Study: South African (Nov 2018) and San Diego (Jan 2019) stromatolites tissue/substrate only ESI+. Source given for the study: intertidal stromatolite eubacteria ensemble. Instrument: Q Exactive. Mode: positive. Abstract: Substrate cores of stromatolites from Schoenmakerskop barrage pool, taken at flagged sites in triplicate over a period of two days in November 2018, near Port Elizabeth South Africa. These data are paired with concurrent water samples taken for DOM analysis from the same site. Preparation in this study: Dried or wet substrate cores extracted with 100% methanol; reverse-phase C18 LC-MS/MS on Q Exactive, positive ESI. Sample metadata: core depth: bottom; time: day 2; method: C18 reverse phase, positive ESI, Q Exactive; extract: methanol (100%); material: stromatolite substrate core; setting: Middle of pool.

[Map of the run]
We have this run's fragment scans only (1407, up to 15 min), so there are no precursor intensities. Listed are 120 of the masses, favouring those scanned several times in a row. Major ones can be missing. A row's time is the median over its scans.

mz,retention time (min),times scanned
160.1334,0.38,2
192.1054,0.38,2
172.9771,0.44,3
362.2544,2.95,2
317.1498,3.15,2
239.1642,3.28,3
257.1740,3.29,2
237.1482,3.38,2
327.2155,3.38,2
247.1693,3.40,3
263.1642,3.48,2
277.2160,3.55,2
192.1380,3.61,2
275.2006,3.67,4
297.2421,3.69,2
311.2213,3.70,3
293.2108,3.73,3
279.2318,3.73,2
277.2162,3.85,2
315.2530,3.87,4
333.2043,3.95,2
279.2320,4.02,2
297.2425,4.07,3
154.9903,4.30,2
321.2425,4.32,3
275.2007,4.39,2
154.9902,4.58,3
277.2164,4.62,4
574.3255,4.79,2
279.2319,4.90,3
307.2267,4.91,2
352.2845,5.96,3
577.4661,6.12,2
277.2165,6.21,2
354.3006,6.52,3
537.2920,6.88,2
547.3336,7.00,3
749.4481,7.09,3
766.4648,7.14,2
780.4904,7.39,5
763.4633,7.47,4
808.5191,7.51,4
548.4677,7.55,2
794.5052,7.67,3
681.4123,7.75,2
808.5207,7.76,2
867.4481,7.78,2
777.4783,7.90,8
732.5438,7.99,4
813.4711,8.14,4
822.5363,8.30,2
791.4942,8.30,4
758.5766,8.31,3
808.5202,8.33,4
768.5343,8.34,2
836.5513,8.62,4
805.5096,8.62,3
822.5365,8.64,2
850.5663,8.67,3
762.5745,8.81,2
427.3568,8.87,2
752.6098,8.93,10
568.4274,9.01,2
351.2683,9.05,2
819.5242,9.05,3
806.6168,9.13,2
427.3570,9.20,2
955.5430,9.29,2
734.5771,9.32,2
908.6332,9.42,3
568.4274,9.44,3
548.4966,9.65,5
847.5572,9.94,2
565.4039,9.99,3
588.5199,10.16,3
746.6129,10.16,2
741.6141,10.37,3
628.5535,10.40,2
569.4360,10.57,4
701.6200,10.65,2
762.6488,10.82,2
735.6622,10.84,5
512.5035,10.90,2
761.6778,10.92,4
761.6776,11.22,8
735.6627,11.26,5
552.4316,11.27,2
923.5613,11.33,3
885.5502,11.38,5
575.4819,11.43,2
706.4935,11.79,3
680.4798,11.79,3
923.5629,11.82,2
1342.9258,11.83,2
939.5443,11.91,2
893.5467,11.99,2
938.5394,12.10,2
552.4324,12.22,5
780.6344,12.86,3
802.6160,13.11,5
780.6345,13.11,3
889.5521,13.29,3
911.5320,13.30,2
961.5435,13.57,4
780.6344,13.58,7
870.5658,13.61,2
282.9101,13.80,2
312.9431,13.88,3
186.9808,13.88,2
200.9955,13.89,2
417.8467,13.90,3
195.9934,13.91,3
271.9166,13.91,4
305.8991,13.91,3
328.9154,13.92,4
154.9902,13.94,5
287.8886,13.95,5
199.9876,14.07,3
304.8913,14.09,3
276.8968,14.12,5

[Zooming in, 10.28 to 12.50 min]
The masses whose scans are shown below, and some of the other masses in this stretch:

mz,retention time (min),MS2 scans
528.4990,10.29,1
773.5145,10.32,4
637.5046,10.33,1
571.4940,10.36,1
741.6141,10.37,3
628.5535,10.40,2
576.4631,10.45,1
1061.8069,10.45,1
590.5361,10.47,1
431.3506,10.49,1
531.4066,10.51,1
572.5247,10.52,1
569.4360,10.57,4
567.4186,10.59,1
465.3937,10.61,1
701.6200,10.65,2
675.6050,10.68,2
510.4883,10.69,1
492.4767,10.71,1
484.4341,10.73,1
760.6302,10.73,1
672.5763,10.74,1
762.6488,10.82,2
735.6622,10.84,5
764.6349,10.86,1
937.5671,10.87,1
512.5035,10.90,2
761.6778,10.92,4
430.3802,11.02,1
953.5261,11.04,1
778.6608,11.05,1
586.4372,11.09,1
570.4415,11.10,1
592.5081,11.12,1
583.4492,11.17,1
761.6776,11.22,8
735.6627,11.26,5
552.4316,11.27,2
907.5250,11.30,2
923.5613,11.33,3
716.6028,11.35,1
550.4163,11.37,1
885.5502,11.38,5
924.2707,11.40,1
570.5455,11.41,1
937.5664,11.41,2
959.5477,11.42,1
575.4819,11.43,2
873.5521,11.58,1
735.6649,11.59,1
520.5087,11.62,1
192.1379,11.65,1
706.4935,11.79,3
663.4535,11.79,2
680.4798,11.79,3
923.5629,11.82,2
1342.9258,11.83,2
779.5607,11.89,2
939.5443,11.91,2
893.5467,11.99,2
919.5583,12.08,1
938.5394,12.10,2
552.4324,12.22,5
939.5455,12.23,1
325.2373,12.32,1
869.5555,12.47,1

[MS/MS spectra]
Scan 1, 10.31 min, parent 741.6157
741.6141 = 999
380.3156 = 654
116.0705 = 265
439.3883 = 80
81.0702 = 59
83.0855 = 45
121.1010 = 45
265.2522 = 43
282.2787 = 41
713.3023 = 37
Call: Small ions: 121.1010 C9H13+, 116.0705 C5H10NO2+, 83.0855 C6H11+, 81.0702 C6H9+.

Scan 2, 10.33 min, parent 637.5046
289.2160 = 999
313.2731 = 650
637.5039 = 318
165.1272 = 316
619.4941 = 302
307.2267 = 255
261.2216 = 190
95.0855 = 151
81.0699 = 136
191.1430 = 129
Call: Ion formula probably C38H69O7+.
Fragment ions: 637.5039 = C38H69O7+ precursor; 619.4941 = C38H67O6+ (H2O lost); 313.2731 = C19H37O3+; 307.2267 = C19H31O3+; 289.2160 = C19H29O2+; 261.2216 = C18H29O+; 191.1430 = C13H19O+; 165.1272 = C11H17O+; 95.0855 = C7H11+; 81.0699 = C6H9+

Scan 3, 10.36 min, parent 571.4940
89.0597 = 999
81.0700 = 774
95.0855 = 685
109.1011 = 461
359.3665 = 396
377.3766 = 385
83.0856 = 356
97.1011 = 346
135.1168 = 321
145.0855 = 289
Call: Ion formula probably C34H67O6+. Another ion of the same compound would help confirm this.
Fragment ions: 377.3766 = C26H49O+; 145.0855 = C7H13O3+; 135.1168 = C10H15+; 109.1011 = C8H13+; 97.1011 = C7H13+; 95.0855 = C7H11+; 83.0856 = C6H11+; 81.0700 = C6H9+

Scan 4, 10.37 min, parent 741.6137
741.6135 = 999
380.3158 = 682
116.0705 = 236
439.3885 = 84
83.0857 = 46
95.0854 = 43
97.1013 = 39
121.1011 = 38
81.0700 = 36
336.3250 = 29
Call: Small ions: 121.1011 C9H13+, 116.0705 C5H10NO2+, 97.1013 C7H13+, 95.0854 C7H11+, 83.0857 C6H11+, 81.0700 C6H9+. Tentative formulas, best first: C46H81N2O5+, score 0.21.

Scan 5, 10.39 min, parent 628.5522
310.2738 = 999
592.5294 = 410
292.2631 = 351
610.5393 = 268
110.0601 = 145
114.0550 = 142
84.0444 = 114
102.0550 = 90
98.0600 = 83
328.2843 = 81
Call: Composition C37H74NO6+; not identified further.
Fragment ions: 610.5393 = C37H72NO5+ (H2O lost); 592.5294 = C37H70NO4+ (2 H2O lost); 328.2843 = C19H38NO3+; 310.2738 = C19H36NO2+; 292.2631 = C19H34NO+; 114.0550 = C5H8NO2+; 110.0601 = C6H8NO+; 102.0550 = C4H8NO2+; 98.0600 = C5H8NO+; 84.0444 = C4H6NO+

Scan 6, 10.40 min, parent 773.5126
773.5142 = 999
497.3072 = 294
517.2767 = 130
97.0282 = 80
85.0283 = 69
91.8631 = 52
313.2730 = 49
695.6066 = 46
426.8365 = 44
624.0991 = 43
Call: Small ions: 97.0282 C5H5O2+, 85.0283 C4H5O2+.

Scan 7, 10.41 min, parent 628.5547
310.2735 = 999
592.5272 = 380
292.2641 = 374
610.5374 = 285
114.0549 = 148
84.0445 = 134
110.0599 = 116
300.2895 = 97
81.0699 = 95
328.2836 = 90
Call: A weak lead: Cer 37:1;O5, C37H73NO6, [M+H]+.
Fragment ions: 592.5272 = C37H70NO4+ (2 H2O lost); 328.2836 = C19H38NO3+; 310.2735 = C19H36NO2+; 300.2895 = C18H38NO2+; 292.2641 = C19H34NO+; 114.0549 = C5H8NO2+; 110.0599 = C6H8NO+; 84.0445 = C4H6NO+; 81.0699 = C6H9+

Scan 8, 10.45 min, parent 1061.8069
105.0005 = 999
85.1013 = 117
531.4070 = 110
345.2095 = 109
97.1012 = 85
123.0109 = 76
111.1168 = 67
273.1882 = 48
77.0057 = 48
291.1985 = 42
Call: Ion formula probably C60H117O10S2+.
Fragment ions: 345.2095 = C18H33O4S+; 291.1985 = C15H31O3S+; 273.1882 = C15H29O2S+; 123.0109 = C3H7O3S+; 111.1168 = C8H15+; 105.0005 = C3H5O2S+; 97.1012 = C7H13+; 85.1013 = C6H13+; 77.0057 = C2H5OS+

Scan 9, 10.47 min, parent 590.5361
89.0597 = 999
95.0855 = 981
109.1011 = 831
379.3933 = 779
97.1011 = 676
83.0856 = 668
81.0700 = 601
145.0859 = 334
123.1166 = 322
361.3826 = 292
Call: Ion formula probably C34H72NO6+. Another ion of the same compound would help confirm this.
Fragment ions: 145.0859 = C7H13O3+; 123.1166 = C9H15+; 109.1011 = C8H13+; 97.1011 = C7H13+; 95.0855 = C7H11+; 83.0856 = C6H11+; 81.0700 = C6H9+

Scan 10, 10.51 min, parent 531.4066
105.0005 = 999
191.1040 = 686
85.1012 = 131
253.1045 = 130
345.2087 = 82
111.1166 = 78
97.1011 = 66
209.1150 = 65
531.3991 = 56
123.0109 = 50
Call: Ion formula probably C30H59O5S+. This scan alone may not settle the call.
Fragment ions: 345.2087 = C18H33O4S+; 123.0109 = C3H7O3S+; 111.1166 = C8H15+; 105.0005 = C3H5O2S+; 97.1011 = C7H13+; 85.1012 = C6H13+
Structure candidates for C30H58O5S [M+H]+, most likely first: Didodecyl 3,3'-sulphinylbispropionate, CCCCCCCCCCCCOC(=O)CC[S+]([O-])CCC(=O)OCCCCCCCCCCCC: 15%; CCCCCCCCCCCCOC(=O)CCSCCC(=O)OCCCCCCCCCCCCO (in silico): 5%; CCCCCCCCCCCCOC(=O)CCSCC(O)C(=O)OCCCCCCCCCCCC: 3%; CCCCCCCCCCCCOC(=O)CCSCCC(=O)OCCCCCCC(O)CCCCC: 3%; none of these: 74%

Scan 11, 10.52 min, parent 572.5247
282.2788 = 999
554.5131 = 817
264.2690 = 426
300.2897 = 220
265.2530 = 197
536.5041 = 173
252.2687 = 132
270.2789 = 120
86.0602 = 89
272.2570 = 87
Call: A weak lead: Cer 34:0;O4, C34H69NO5, [M+H]+.
Fragment ions: 554.5131 = C34H68NO4+ (H2O lost); 536.5041 = C34H66NO3+ (2 H2O lost); 300.2897 = C18H38NO2+; 282.2788 = C18H36NO+; 270.2789 = C17H36NO+; 265.2530 = C18H33O+; 264.2690 = C18H34N+; 252.2687 = C17H34N+; 86.0602 = C4H8NO+

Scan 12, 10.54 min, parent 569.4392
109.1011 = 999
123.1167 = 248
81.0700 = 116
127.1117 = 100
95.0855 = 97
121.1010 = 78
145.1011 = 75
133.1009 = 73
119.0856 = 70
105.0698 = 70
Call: Small ions: 145.1011 C11H13+, 133.1009 C10H13+, 127.1117 C8H15O+, 123.1167 C9H15+, 121.1010 C9H13+, 119.0856 C9H11+, 109.1011 C8H13+, 105.0698 C8H9+, 95.0855 C7H11+, 81.0700 C6H9+. Tentative formulas, best first: C33H61O7+, score 0.36.

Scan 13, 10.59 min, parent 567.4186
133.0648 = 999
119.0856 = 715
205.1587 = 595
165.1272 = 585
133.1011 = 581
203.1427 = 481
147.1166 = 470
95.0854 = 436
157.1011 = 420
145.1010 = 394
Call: C40H55O2+; most likely C40H54O2 as [M+H]+. No structure assigned.
Fragment ions: 205.1587 = C14H21O+; 203.1427 = C14H19O+; 165.1272 = C11H17O+; 157.1011 = C12H13+; 147.1166 = C11H15+; 145.1010 = C11H13+; 133.1011 = C10H13+; 133.0648 = C9H9O+; 119.0856 = C9H11+; 95.0854 = C7H11+
Structure candidates for C40H54O2 [M+H]+, most likely first: 3'-Hydroxyechinenone, CC(C=CC=C(C)C=CC1=C(C)CC(O)CC1(C)C)=CC=CC=C(C)C=CC=C(C)C=CC1=C(C)C(=O)CCC1(C)C: 17%; 4'-hydroxyechinenone, CC(C=CC=C(C)C=CC1=C(C)C(=O)CCC1(C)C)=CC=CC=C(C)C=CC=C(C)C=CC1=C(C)C(O)CCC1(C)C: 10%; CC(C=CC=C(C)C=CC1=C(C)C(=O)CCC1(C)C)=CC=CC=C(C)C=CC=C(C)C=CC1=C(C)CCC(O)C1(C)C: 4%; none of these: 69%

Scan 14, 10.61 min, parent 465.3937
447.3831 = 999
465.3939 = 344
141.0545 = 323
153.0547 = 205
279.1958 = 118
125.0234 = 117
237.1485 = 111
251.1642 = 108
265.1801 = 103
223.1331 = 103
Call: C29H53O4+; most likely C29H52O4 as [M+H]+. No structure assigned.
Fragment ions: 465.3939 = C29H53O4+ precursor; 447.3831 = C29H51O3+ (H2O lost); 279.1958 = C17H27O3+; 265.1801 = C16H25O3+; 251.1642 = C15H23O3+; 237.1485 = C14H21O3+; 223.1331 = C13H19O3+; 153.0547 = C8H9O3+; 141.0545 = C7H9O3+; 125.0234 = C6H5O3+

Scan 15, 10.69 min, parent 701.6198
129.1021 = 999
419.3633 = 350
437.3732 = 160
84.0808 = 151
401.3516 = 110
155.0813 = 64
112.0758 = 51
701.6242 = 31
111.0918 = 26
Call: Ion formula probably C44H81N2O4+.
Fragment ions: 701.6242 = C44H81N2O4+ precursor; 437.3732 = C26H49N2O3+; 419.3633 = C26H47N2O2+; 401.3516 = C26H45N2O+; 155.0813 = C7H11N2O2+; 129.1021 = C6H13N2O+; 112.0758 = C6H10NO+; 84.0808 = C5H10N+

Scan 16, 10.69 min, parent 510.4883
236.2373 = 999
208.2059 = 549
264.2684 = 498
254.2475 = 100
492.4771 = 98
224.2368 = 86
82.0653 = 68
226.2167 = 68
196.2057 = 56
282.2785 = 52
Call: ceramide; Cer 32:1;O2; C32H63NO3; [M+H]+. Sum composition; the individual chains are not resolved.
Fragment ions: 492.4771 = C32H62NO2+ (H2O lost); 282.2785 = C18H36NO+; 264.2684 = C18H34N+; 254.2475 = C16H32NO+; 236.2373 = C16H30N+; 226.2167 = C14H28NO+; 224.2368 = C15H30N+; 208.2059 = C14H26N+; 196.2057 = C13H26N+; 82.0653 = C5H8N+

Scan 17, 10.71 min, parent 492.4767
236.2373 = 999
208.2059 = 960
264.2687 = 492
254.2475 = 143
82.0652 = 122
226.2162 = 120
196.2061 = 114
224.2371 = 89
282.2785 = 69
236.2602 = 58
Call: Elutes with scan 16, and together they fit one molecule, C32H63NO3, as [M+H]+ there and [M+H-H2O]+ here. ceramide; Cer 32:1;O2; C32H63NO3; [M+H-H2O]+.
Fragment ions: 282.2785 = C18H36NO+; 264.2687 = C18H34N+; 254.2475 = C16H32NO+; 236.2373 = C16H30N+; 226.2162 = C14H28NO+; 224.2371 = C15H30N+; 208.2059 = C14H26N+; 196.2061 = C13H26N+; 82.0652 = C5H8N+

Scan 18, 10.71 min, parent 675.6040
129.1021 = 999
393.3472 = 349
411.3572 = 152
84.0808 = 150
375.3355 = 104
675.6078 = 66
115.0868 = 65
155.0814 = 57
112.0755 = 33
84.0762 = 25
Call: Tentative formulas, best first: C42H79N2O4+, score 0.73. Assuming C42H79N2O4+: assigned ions: 411.3572 C24H47N2O3+, 393.3472 C24H45N2O2+, 375.3355 C24H43N2O+, 155.0814 C7H11N2O2+, 129.1021 C6H13N2O+, 115.0868 C5H11N2O+, 84.0808 C5H10N+.

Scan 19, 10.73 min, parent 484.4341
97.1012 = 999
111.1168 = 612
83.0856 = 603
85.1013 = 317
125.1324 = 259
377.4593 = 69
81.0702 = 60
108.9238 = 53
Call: Ion formula probably C29H58NO4+.
Fragment ions: 125.1324 = C9H17+; 111.1168 = C8H15+; 97.1012 = C7H13+; 85.1013 = C6H13+; 83.0856 = C6H11+; 81.0702 = C6H9+

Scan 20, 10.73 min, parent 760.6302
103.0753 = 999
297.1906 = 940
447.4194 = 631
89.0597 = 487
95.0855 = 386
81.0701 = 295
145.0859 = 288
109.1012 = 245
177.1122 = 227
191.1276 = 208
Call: Ion formula probably C43H86NO9+.
Fragment ions: 297.1906 = C13H29O7+; 191.1276 = C9H19O4+; 145.0859 = C7H13O3+; 109.1012 = C8H13+; 103.0753 = C5H11O2+; 95.0855 = C7H11+; 81.0701 = C6H9+

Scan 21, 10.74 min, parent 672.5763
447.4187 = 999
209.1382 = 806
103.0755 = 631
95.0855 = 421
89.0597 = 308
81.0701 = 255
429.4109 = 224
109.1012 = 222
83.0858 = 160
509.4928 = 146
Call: Ion formula probably C39H78NO7+.
Fragment ions: 509.4928 = C33H65O3+; 209.1382 = C9H21O5+; 109.1012 = C8H13+; 103.0755 = C5H11O2+; 95.0855 = C7H11+; 83.0858 = C6H11+; 81.0701 = C6H9+

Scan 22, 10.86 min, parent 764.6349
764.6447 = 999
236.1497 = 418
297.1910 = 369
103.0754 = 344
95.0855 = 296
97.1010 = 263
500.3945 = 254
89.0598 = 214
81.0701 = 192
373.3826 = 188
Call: Small ions: 103.0754 C5H11O2+, 97.1010 C7H13+, 95.0855 C7H11+, 89.0598 C4H9O2+, 81.0701 C6H9+. Possible markers: 89.0598 (polyethylene glycol unit).

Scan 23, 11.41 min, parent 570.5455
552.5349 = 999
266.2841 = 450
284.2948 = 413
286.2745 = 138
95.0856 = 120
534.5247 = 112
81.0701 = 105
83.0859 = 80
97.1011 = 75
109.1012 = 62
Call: C35H72NO4+; most likely C35H71NO4 as [M+H]+. No structure assigned.
Fragment ions: 552.5349 = C35H70NO3+ (H2O lost); 534.5247 = C35H68NO2+ (2 H2O lost); 286.2745 = C17H36NO2+; 284.2948 = C18H38NO+; 266.2841 = C18H36N+; 109.1012 = C8H13+; 97.1011 = C7H13+; 95.0856 = C7H11+; 83.0859 = C6H11+; 81.0701 = C6H9+

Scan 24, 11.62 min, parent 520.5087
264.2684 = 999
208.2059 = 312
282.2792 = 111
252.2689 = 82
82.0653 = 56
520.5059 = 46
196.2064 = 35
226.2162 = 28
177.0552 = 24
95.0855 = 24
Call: Level 3: Cer 34:1;O2 | C34H67NO3 | [M+H-H2O]+.
Fragment ions: 520.5059 = C34H66NO2+ precursor; 282.2792 = C18H36NO+; 264.2684 = C18H34N+; 252.2689 = C17H34N+; 208.2059 = C14H26N+; 82.0653 = C5H8N+

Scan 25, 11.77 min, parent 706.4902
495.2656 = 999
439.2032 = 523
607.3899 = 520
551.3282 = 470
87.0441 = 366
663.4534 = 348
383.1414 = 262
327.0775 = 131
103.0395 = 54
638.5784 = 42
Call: Small ions: 103.0395 C4H7O3+, 87.0441 C4H7O2+.

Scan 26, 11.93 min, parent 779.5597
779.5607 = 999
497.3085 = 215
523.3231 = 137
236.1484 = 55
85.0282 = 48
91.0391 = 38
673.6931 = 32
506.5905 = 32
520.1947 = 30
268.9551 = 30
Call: Small ions: 91.0391 C3H7O3+, 85.0282 C4H5O2+.

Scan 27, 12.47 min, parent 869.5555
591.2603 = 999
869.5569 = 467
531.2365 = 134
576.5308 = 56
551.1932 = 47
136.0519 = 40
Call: Tentatively C=CC1=C(C)c2cc3[nH]c(c4c5[nH]c(cc6nc(cc1n2)C(C)=C6C=C)c(C)c5C(O)=C4C(=O)OC)C(CCC(=O)OCC=C(C)CCCC(C)CCCC(C)CCCC(C)C)C3C or a related isomer (C55H72N4O5, [M+H]+).
Fragment ions: 869.5569 = C55H73N4O5+ precursor; 591.2603 = C35H35N4O5+
Structure candidates for C55H72N4O5 [M+H]+, most likely first: C=CC1=C(C)c2cc3[nH]c(c4c5[nH]c(cc6nc(cc1n2)C(C)=C6C=C)c(C)c5C(O)=C4C(=O)OC)C(CCC(=O)OCC=C(C)CCCC(C)CCCC(C)CCCC(C)C)C3C: 33%; C=CC1=C(C)c2cc3nc(c4c5[nH]c(cc6[nH]c(cc1n2)c(C)c6C=C)c(C)c5C(O)=C4C(=O)OC)C(CCC(=O)OCC=C(C)CCCC(C)CCCC(C)CCCC(C)C)C3C: 9%; C=CC1=C(C)c2cc3[nH]c(cc4nc(c5c6[nH]c(cc1n2)c(C)c6C(O)=C5C(=O)OC)C(CCC(=O)OCC=C(C)CCCC(C)CCCC(C)CCCC(C)C)C4C)c(C)c3C=C: 8%; C=CC1=C(C)c2cc3[nH]c(cc4nc(c5c6[nH]c(cc1n2)c(C)c6C(=O)C5C(=O)OC)C(CCC(=O)OCC=C(C)CCCC(C)CCCC(C)CCCC(C)C)C4C)c(C)c3C=C: 5%; C=CC1=C(C)c2cc3[nH]c(c(CCC(=O)OCC=C(C)CCCC(C)CCCC(C)CCCC(C)C)c3C)c3c4nc(cc5[nH]c(cc1n2)c(C)c5CC)C(C)=C4C(=O)C3C(=O)OC: 5%; none of these: 40%

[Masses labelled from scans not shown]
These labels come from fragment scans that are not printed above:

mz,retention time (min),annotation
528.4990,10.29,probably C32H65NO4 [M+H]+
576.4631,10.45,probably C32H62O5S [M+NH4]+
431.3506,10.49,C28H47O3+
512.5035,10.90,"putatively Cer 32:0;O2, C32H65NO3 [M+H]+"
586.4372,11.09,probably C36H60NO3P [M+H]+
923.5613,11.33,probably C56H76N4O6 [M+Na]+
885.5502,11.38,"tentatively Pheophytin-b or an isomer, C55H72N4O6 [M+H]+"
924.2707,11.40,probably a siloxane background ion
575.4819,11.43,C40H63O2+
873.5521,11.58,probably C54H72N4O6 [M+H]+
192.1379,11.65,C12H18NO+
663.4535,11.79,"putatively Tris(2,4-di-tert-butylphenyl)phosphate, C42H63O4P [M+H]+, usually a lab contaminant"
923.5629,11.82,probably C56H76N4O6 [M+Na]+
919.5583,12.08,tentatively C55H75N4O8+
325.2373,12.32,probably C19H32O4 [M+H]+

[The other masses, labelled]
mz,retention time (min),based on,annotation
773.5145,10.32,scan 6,not assigned
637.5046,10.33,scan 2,tentatively C38H69O7+
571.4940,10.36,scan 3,tentatively C34H67O6+
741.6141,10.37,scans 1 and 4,not assigned
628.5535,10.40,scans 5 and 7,"tentatively Cer 37:1;O5, C37H73NO6 [M+H]+"
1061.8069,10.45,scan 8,tentatively C60H117O10S2+
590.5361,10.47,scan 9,tentatively C34H72NO6+
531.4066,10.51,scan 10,tentatively C30H59O5S+
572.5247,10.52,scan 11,"tentatively Cer 34:0;O4, C34H69NO5 [M+H]+"
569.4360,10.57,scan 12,not assigned
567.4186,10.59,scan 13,probably C40H54O2 [M+H]+
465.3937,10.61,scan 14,probably C29H52O4 [M+H]+
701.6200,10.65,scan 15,tentatively C44H81N2O4+
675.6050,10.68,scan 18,not assigned
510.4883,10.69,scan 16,"Cer 32:1;O2, C32H63NO3 [M+H]+"
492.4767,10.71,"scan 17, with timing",probably [M+H-H2O]+ of the molecule that gives 510.4883 (Cer 32:1;O2)
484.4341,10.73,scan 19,tentatively C29H58NO4+
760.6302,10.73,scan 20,tentatively C43H86NO9+
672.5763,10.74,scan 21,tentatively C39H78NO7+
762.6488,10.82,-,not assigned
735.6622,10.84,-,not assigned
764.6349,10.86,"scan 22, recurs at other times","not assigned (perhaps background, or a peak's tail)"
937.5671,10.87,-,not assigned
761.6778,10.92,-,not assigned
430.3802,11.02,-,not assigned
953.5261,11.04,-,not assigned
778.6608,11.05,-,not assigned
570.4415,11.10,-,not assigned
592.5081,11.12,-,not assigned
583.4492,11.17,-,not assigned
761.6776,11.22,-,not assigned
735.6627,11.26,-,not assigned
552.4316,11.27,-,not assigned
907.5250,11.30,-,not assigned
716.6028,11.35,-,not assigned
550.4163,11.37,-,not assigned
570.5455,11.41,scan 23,probably C35H71NO4 [M+H]+
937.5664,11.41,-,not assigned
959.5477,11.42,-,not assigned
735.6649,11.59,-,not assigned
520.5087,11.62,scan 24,"Cer 34:1;O2, C34H67NO3 [M+H-H2O]+"
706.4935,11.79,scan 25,not assigned
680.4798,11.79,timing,"probably [M+NH4]+ of the molecule that gives 663.4535 (putatively Tris(2,4-di-tert-butylphenyl)phosphate), usually a lab contaminant"
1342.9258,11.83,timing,"probably [2M+NH4]+ of the molecule that gives 663.4535 (putatively Tris(2,4-di-tert-butylphenyl)phosphate), usually a lab contaminant"
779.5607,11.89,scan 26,not assigned
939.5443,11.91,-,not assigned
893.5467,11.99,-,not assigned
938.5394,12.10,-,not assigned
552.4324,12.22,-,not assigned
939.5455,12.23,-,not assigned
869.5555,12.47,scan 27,"tentatively C=CC1=C(C)c2cc3[nH]c(c4c5[nH]c(cc6nc(cc1n2)C(C)=C6C=C)c(C)c5C(O)=C4C(=O)OC)C(CCC(=O)OCC=C(C)CCCC(C)CCCC(C)CCCC(C)C)C3C or an isomer, C55H72N4O5 [M+H]+"

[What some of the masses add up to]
- At 10.69 min, 2 masses probably come from one molecule, Cer 32:1;O2 (C32H63NO3): 510.4883 [M+H]+ and 492.4767 [M+H-H2O]+.
- At 11.79 min, 3 masses probably come from one molecule, putatively Tris(2,4-di-tert-butylphenyl)phosphate (C42H63O4P), usually a lab contaminant: 663.4535 [M+H]+, 680.4798 [M+NH4]+ and 1342.9258 [2M+NH4]+.